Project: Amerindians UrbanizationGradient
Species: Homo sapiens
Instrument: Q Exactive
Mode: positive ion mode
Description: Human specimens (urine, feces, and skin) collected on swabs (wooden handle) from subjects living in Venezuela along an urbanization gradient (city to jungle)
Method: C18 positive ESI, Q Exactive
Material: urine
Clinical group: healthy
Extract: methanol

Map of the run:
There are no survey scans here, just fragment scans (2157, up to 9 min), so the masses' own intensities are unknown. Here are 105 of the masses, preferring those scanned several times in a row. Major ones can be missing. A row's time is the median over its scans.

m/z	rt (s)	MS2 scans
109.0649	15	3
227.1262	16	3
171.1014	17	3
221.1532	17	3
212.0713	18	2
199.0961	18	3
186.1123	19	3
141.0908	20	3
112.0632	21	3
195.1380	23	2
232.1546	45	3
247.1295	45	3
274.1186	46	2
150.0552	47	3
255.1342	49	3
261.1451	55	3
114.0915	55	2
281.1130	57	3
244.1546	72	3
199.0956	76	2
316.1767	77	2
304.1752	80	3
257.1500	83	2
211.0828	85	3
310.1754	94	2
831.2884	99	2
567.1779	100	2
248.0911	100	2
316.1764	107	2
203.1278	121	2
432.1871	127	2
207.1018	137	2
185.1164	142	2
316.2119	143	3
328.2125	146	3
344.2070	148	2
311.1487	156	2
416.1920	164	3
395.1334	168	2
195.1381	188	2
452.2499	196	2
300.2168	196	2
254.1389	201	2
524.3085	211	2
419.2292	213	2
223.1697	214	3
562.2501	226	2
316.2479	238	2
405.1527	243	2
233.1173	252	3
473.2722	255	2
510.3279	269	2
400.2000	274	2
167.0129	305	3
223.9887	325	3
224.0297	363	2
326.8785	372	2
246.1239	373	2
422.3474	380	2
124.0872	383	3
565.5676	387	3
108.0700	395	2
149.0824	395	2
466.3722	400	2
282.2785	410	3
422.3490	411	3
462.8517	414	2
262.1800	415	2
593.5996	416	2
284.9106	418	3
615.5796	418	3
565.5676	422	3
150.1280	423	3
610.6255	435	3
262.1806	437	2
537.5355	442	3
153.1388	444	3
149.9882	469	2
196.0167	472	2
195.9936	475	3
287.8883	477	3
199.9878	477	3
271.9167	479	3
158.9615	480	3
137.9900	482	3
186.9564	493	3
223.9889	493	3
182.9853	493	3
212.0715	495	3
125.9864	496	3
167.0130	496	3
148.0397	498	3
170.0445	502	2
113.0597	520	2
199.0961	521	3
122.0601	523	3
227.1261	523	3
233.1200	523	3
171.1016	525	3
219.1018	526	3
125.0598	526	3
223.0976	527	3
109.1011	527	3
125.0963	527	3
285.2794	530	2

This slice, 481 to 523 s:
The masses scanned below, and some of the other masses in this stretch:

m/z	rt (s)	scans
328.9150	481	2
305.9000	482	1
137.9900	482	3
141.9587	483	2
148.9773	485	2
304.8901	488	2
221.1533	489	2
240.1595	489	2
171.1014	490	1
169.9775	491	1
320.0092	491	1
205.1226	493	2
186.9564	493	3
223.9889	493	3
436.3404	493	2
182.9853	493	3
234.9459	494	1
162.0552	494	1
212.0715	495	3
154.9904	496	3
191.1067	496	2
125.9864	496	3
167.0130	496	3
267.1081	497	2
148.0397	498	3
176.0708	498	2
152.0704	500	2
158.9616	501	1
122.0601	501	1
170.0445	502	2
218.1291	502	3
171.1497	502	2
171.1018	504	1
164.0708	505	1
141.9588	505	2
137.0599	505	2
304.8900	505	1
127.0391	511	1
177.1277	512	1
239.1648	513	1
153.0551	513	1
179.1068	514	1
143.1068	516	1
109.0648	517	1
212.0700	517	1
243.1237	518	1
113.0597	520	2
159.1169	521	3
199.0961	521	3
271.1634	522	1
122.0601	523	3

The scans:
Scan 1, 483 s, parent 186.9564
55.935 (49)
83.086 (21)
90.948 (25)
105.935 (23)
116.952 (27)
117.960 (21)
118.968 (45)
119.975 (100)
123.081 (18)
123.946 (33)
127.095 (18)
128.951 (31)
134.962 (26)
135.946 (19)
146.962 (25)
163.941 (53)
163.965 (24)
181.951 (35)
Likely inorganic or metal-containing ion. (p = 0.80)

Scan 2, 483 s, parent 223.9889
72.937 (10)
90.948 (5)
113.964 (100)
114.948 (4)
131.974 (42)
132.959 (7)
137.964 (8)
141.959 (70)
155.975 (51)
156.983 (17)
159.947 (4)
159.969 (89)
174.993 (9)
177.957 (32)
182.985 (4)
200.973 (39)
Likely inorganic or metal-containing ion. (p = 0.80)

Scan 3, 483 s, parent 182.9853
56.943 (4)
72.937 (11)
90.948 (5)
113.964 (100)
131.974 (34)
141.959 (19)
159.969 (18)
Likely inorganic or metal-containing ion. (p = 0.80)

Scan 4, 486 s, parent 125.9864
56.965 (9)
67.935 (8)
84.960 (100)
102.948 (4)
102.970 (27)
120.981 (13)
Reads as calcium adduct ion (CaC3H4NO2+). (p = 0.65)

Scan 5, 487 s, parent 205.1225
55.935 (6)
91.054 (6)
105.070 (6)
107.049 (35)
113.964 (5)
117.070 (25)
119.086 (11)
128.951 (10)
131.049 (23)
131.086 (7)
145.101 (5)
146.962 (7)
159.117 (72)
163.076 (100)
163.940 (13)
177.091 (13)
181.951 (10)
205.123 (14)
The ion is C13H17O2+. (p = 0.99).
Peaks:
- m/z 205.123 C13H17O2+ (precursor)
- m/z 177.091 C11H13O2+ loss of C2H4
- m/z 163.076 C10H11O2+ loss of C3H6
- m/z 159.117 C12H15+ loss of CH2O2
- m/z 145.101 C11H13+ loss of C2H4O2
- m/z 131.086 C10H11+ loss of C3H6O2
- m/z 131.049 C9H7O+ loss of C4H10O
- m/z 119.086 C9H11+ loss of C4H6O2
- m/z 117.070 C9H9+ loss of C4H8O2
- m/z 107.049 C7H7O+ loss of C6H10O
- m/z 105.070 C8H9+
- m/z 91.054 C7H7+
Candidates, with the chance of each:
- 0.28 2-Hydroxyibuprofen, CC(C(=O)O)c1ccc(CC(C)(C)O)cc1 as [M+H-H2O]+
- 0.05 3-Isovalidene-3alpha,4-dihydrophthalide, CC(C)CC=C1OC(=O)C2=CC=CCC12 as [M+H]+
- 0.67 none of these

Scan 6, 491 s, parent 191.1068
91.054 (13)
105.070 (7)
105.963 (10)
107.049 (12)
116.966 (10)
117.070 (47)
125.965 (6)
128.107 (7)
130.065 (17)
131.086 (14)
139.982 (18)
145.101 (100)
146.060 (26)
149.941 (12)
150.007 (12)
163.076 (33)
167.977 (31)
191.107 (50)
The ion is C12H15O2+. May be an in-source fragment. (p = 1.00).
Peaks:
- m/z 191.107 C12H15O2+ (precursor)
- m/z 163.076 C10H11O2+ loss of C2H4
- m/z 145.101 C11H13+ loss of CH2O2
- m/z 131.086 C10H11+ loss of C2H4O2
- m/z 117.070 C9H9+ loss of C3H6O2
- m/z 107.049 C7H7O+ loss of C5H8O
- m/z 105.070 C8H9+ loss of C4H6O2
- m/z 91.054 C7H7+

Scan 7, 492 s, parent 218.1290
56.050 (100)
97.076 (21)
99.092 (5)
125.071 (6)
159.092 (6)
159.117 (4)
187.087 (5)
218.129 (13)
[M+H]+ of C12H15N3O. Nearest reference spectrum Noramidopyrine, c1cccc(-n2c(=O)c(NC)c(C)n2C)c1; the fit is partial, so an isomer is as likely.
Peaks:
- m/z 218.129 C12H16N3O+ (precursor)
- m/z 159.092 C10H11N2+ loss of C2H5NO
- m/z 97.076 C5H9N2+
- m/z 56.050 C3H6N+

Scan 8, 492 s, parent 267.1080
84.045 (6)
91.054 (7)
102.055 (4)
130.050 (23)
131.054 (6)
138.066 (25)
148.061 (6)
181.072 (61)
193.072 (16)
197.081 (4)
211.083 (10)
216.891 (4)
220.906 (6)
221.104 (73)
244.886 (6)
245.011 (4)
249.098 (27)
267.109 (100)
Level 3: C11H14N4O4 | [M+H]+ | 1-(3-carboxypropyl)-3,7-dimethylxanthine or isomer | Cn1cnc2c1c(=O)n(CCCC(=O)O)c(=O)n2C.
Peaks:
- m/z 267.109 C11H15N4O4+ (precursor)
- m/z 249.098 C11H13N4O3+ loss of H2O
- m/z 221.104 C10H13N4O2+ loss of CH2O2
- m/z 211.083 C8H11N4O3+ loss of C3H4O
- m/z 193.072 C8H9N4O2+ loss of C3H6O2
- m/z 181.072 C7H9N4O2+ loss of C4H6O2
- m/z 138.066 C6H8N3O+

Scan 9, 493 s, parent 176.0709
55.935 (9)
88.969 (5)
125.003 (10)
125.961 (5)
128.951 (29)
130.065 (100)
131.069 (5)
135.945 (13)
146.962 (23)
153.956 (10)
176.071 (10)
[M+H]+ of C10H9NO2: Indole-3-acetic acid, O=C(O)Cc1c[nH]c2ccccc12. (p = 0.90). Likely class: Indoles and derivatives.
Peaks:
- m/z 176.071 C10H10NO2+ (precursor)
- m/z 130.065 C9H8N+ indolylmethyl (quinolinium)
Candidates for C10H9NO2 [M+H]+, with the chance of each:
- 0.90 Indole-3-acetic acid, O=C(O)Cc1c[nH]c2ccccc12
- 0.10 none of these

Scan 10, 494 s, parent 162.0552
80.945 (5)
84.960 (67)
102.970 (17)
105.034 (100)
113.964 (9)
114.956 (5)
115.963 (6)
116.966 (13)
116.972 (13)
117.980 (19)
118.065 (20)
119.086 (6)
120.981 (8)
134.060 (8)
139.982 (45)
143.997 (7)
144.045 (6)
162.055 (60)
Ion formula probably C9H8NO2+.

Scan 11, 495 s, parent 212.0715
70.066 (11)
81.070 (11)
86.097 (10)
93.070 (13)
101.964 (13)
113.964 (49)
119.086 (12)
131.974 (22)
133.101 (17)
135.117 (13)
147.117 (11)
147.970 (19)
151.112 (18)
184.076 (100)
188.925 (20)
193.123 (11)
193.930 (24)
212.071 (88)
Losses from the precursor: CO to 184.076. Small ions: 133.101 C10H13+, 70.066 C4H8N+.

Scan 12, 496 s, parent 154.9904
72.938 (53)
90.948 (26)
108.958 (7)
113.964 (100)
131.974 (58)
Likely inorganic or metal-containing ion. (p = 0.80)

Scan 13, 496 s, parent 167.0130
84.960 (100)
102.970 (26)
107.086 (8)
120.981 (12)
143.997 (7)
Likely inorganic or metal-containing ion. (p = 0.80)

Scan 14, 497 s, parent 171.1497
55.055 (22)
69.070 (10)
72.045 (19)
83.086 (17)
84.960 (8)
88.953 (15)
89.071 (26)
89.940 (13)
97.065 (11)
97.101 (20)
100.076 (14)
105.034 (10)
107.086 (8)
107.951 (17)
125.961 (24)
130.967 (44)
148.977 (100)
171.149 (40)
Ion formula probably C9H19N2O+. Some main peaks are unassigned, so the spectrum may be mixed.

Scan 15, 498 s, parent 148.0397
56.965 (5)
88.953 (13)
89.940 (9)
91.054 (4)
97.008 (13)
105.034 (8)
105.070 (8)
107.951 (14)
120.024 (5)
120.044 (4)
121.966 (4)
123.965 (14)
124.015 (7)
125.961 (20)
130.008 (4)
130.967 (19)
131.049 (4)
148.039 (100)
Ion formula probably C8H6NO2+. This scan alone may not settle the call.

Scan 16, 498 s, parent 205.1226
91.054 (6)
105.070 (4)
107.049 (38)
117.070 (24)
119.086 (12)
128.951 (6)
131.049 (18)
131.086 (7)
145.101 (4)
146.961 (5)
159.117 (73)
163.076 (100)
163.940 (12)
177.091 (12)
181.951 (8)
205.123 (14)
[M+H-H2O]+ of C13H18O3; probably 2-Hydroxyibuprofen, CC(C(=O)O)c1ccc(CC(C)(C)O)cc1 or a near isomer. (p = 0.81). Likely class: Phenylpropanoic acids.
Peaks:
- m/z 205.123 C13H17O2+ (precursor)
- m/z 177.091 C11H13O2+ loss of C2H4
- m/z 163.076 C10H11O2+ loss of C3H6
- m/z 159.117 C12H15+ loss of CH2O2
- m/z 145.101 C11H13+ loss of C2H4O2
- m/z 131.086 C10H11+ loss of C3H6O2
- m/z 131.049 C9H7O+ loss of C4H10O
- m/z 119.086 C9H11+ loss of C4H6O2
- m/z 117.070 C9H9+ loss of C4H8O2
- m/z 107.049 C7H7O+ loss of C6H10O
- m/z 105.070 C8H9+
- m/z 91.054 C7H7+
Candidates for C13H18O3 [M+H-H2O]+, with the chance of each:
- 0.23 2-Hydroxyibuprofen, CC(C(=O)O)c1ccc(CC(C)(C)O)cc1
- 0.03 1-Hydroxyibuprofen, CC(C(=O)O)c1ccc(C(O)C(C)C)cc1
- 0.74 none of these

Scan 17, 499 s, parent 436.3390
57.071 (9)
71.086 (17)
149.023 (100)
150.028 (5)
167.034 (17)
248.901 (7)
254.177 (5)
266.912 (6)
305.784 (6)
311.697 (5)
Likely formula C26H42O4 ([M+NH4]+, ion C26H46NO4+). (p = 0.91). Likely class: Benzene and substituted derivatives.
Peaks:
- m/z 167.034 C8H7O4+
- m/z 149.023 C8H5O3+
- m/z 71.086 C5H11+
- m/z 57.071 C4H9+
Candidates for C26H42O4 [M+NH4]+, with the chance of each:
- 0.11 Dinonyl phthalate, CCCCCCCCCOC(=O)c1ccccc1C(=O)OCCCCCCCCC
- 0.05 Octyl decyl phthalate, CCCCCCCCCCOC(=O)c1ccccc1C(=O)OCCCCCCCC
- 0.04 1-O-heptyl 2-O-undecyl benzene-1,2-dicarboxylate, CCCCCCCCCCCOC(=O)c1ccccc1C(=O)OCCCCCCC
- 0.03 bis(2-ethylheptyl) benzene-1,2-dicarboxylate, CCCCCC(CC)COC(=O)c1ccccc1C(=O)OCC(CC)CCCCC
- 0.77 none of these

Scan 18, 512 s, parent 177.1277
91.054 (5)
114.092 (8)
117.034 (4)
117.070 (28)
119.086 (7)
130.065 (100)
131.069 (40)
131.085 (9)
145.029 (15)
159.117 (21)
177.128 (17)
The ion is C12H17O+. This ion alone may not settle the call. Some main peaks are unassigned, so the spectrum may be mixed.

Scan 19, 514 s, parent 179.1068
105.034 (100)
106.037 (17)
Likely formula C11H14O2 ([M+H]+, ion C11H15O2+). (p = 0.99).
Peaks:
- m/z 105.034 C7H5O+ loss of C4H10O

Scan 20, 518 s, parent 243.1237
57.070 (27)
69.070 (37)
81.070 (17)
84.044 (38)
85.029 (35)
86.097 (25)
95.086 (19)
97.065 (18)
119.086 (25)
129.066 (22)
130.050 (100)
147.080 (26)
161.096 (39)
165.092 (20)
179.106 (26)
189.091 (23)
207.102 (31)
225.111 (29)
Losses from the precursor: 2 H2O to 207.102, 3 H2O to 189.091, C6H10O4 to 97.065, C6H10O5 to 81.070. Small ions: 119.086 C9H11+, 97.065 C6H9O+, 95.086 C7H11+, 86.097 C5H12N+, 85.029 C4H5O2+, 84.044 C4H6NO+, 81.070 C6H9+, 69.070 C5H9+, 57.070 C4H9+.

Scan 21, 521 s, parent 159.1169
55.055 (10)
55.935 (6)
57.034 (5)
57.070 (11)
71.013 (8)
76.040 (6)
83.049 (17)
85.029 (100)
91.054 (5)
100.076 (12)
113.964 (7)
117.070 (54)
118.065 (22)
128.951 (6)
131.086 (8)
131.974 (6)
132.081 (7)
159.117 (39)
Ion formula probably C12H15+. Some main peaks are unassigned, so the spectrum may be mixed.

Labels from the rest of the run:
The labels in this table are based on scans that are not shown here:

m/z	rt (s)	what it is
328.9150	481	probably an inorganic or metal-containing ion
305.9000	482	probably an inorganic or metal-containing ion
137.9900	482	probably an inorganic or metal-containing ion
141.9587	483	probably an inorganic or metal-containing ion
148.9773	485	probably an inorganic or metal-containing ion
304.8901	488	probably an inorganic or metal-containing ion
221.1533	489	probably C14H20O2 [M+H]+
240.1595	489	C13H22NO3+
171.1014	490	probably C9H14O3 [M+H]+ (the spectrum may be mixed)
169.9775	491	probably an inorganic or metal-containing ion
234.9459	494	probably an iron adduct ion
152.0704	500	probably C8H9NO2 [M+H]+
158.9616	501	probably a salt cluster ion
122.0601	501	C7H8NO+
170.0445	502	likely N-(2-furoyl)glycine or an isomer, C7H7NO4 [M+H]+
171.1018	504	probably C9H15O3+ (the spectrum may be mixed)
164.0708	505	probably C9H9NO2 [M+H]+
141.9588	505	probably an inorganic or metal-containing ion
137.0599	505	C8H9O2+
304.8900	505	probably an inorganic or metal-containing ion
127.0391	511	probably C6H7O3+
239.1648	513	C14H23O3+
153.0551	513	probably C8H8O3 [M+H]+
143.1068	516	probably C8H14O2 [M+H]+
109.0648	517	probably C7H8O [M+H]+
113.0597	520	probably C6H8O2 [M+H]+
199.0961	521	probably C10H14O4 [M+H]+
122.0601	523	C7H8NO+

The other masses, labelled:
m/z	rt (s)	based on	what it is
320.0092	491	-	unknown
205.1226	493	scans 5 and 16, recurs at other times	likely 2-Hydroxyibuprofen or an isomer, C13H18O3 [M+H-H2O]+ (perhaps background, or a peak's tail)
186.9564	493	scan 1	probably an inorganic or metal-containing ion
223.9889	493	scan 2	probably an inorganic or metal-containing ion
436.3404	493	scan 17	probably C26H42O4 [M+NH4]+
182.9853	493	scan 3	probably an inorganic or metal-containing ion
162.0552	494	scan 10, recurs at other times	tentatively C9H8NO2+ (perhaps background, or a peak's tail)
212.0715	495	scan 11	unknown
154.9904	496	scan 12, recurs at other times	probably an inorganic or metal-containing ion (perhaps background, or a peak's tail)
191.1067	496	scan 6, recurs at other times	C12H15O2+ (perhaps background, or a peak's tail)
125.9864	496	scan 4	probably a calcium adduct ion
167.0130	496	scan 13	probably an inorganic or metal-containing ion
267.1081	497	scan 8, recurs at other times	tentatively 1-(3-carboxypropyl)-3,7-dimethylxanthine or an isomer, C11H14N4O4 [M+H]+ (perhaps background, or a peak's tail)
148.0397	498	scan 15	tentatively C8H6NO2+
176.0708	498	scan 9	Indole-3-acetic acid, C10H9NO2 [M+H]+
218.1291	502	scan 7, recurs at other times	tentatively Noramidopyrine or an isomer, C12H15N3O [M+H]+ (perhaps background, or a peak's tail)
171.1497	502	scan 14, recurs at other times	tentatively C9H19N2O+ (the spectrum may be mixed) (perhaps background, or a peak's tail)
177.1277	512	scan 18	probably C12H17O+ (the spectrum may be mixed)
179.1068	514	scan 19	probably C11H14O2 [M+H]+
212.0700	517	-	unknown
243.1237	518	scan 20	unknown
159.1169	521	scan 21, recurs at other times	tentatively C12H15+ (the spectrum may be mixed) (perhaps background, or a peak's tail)
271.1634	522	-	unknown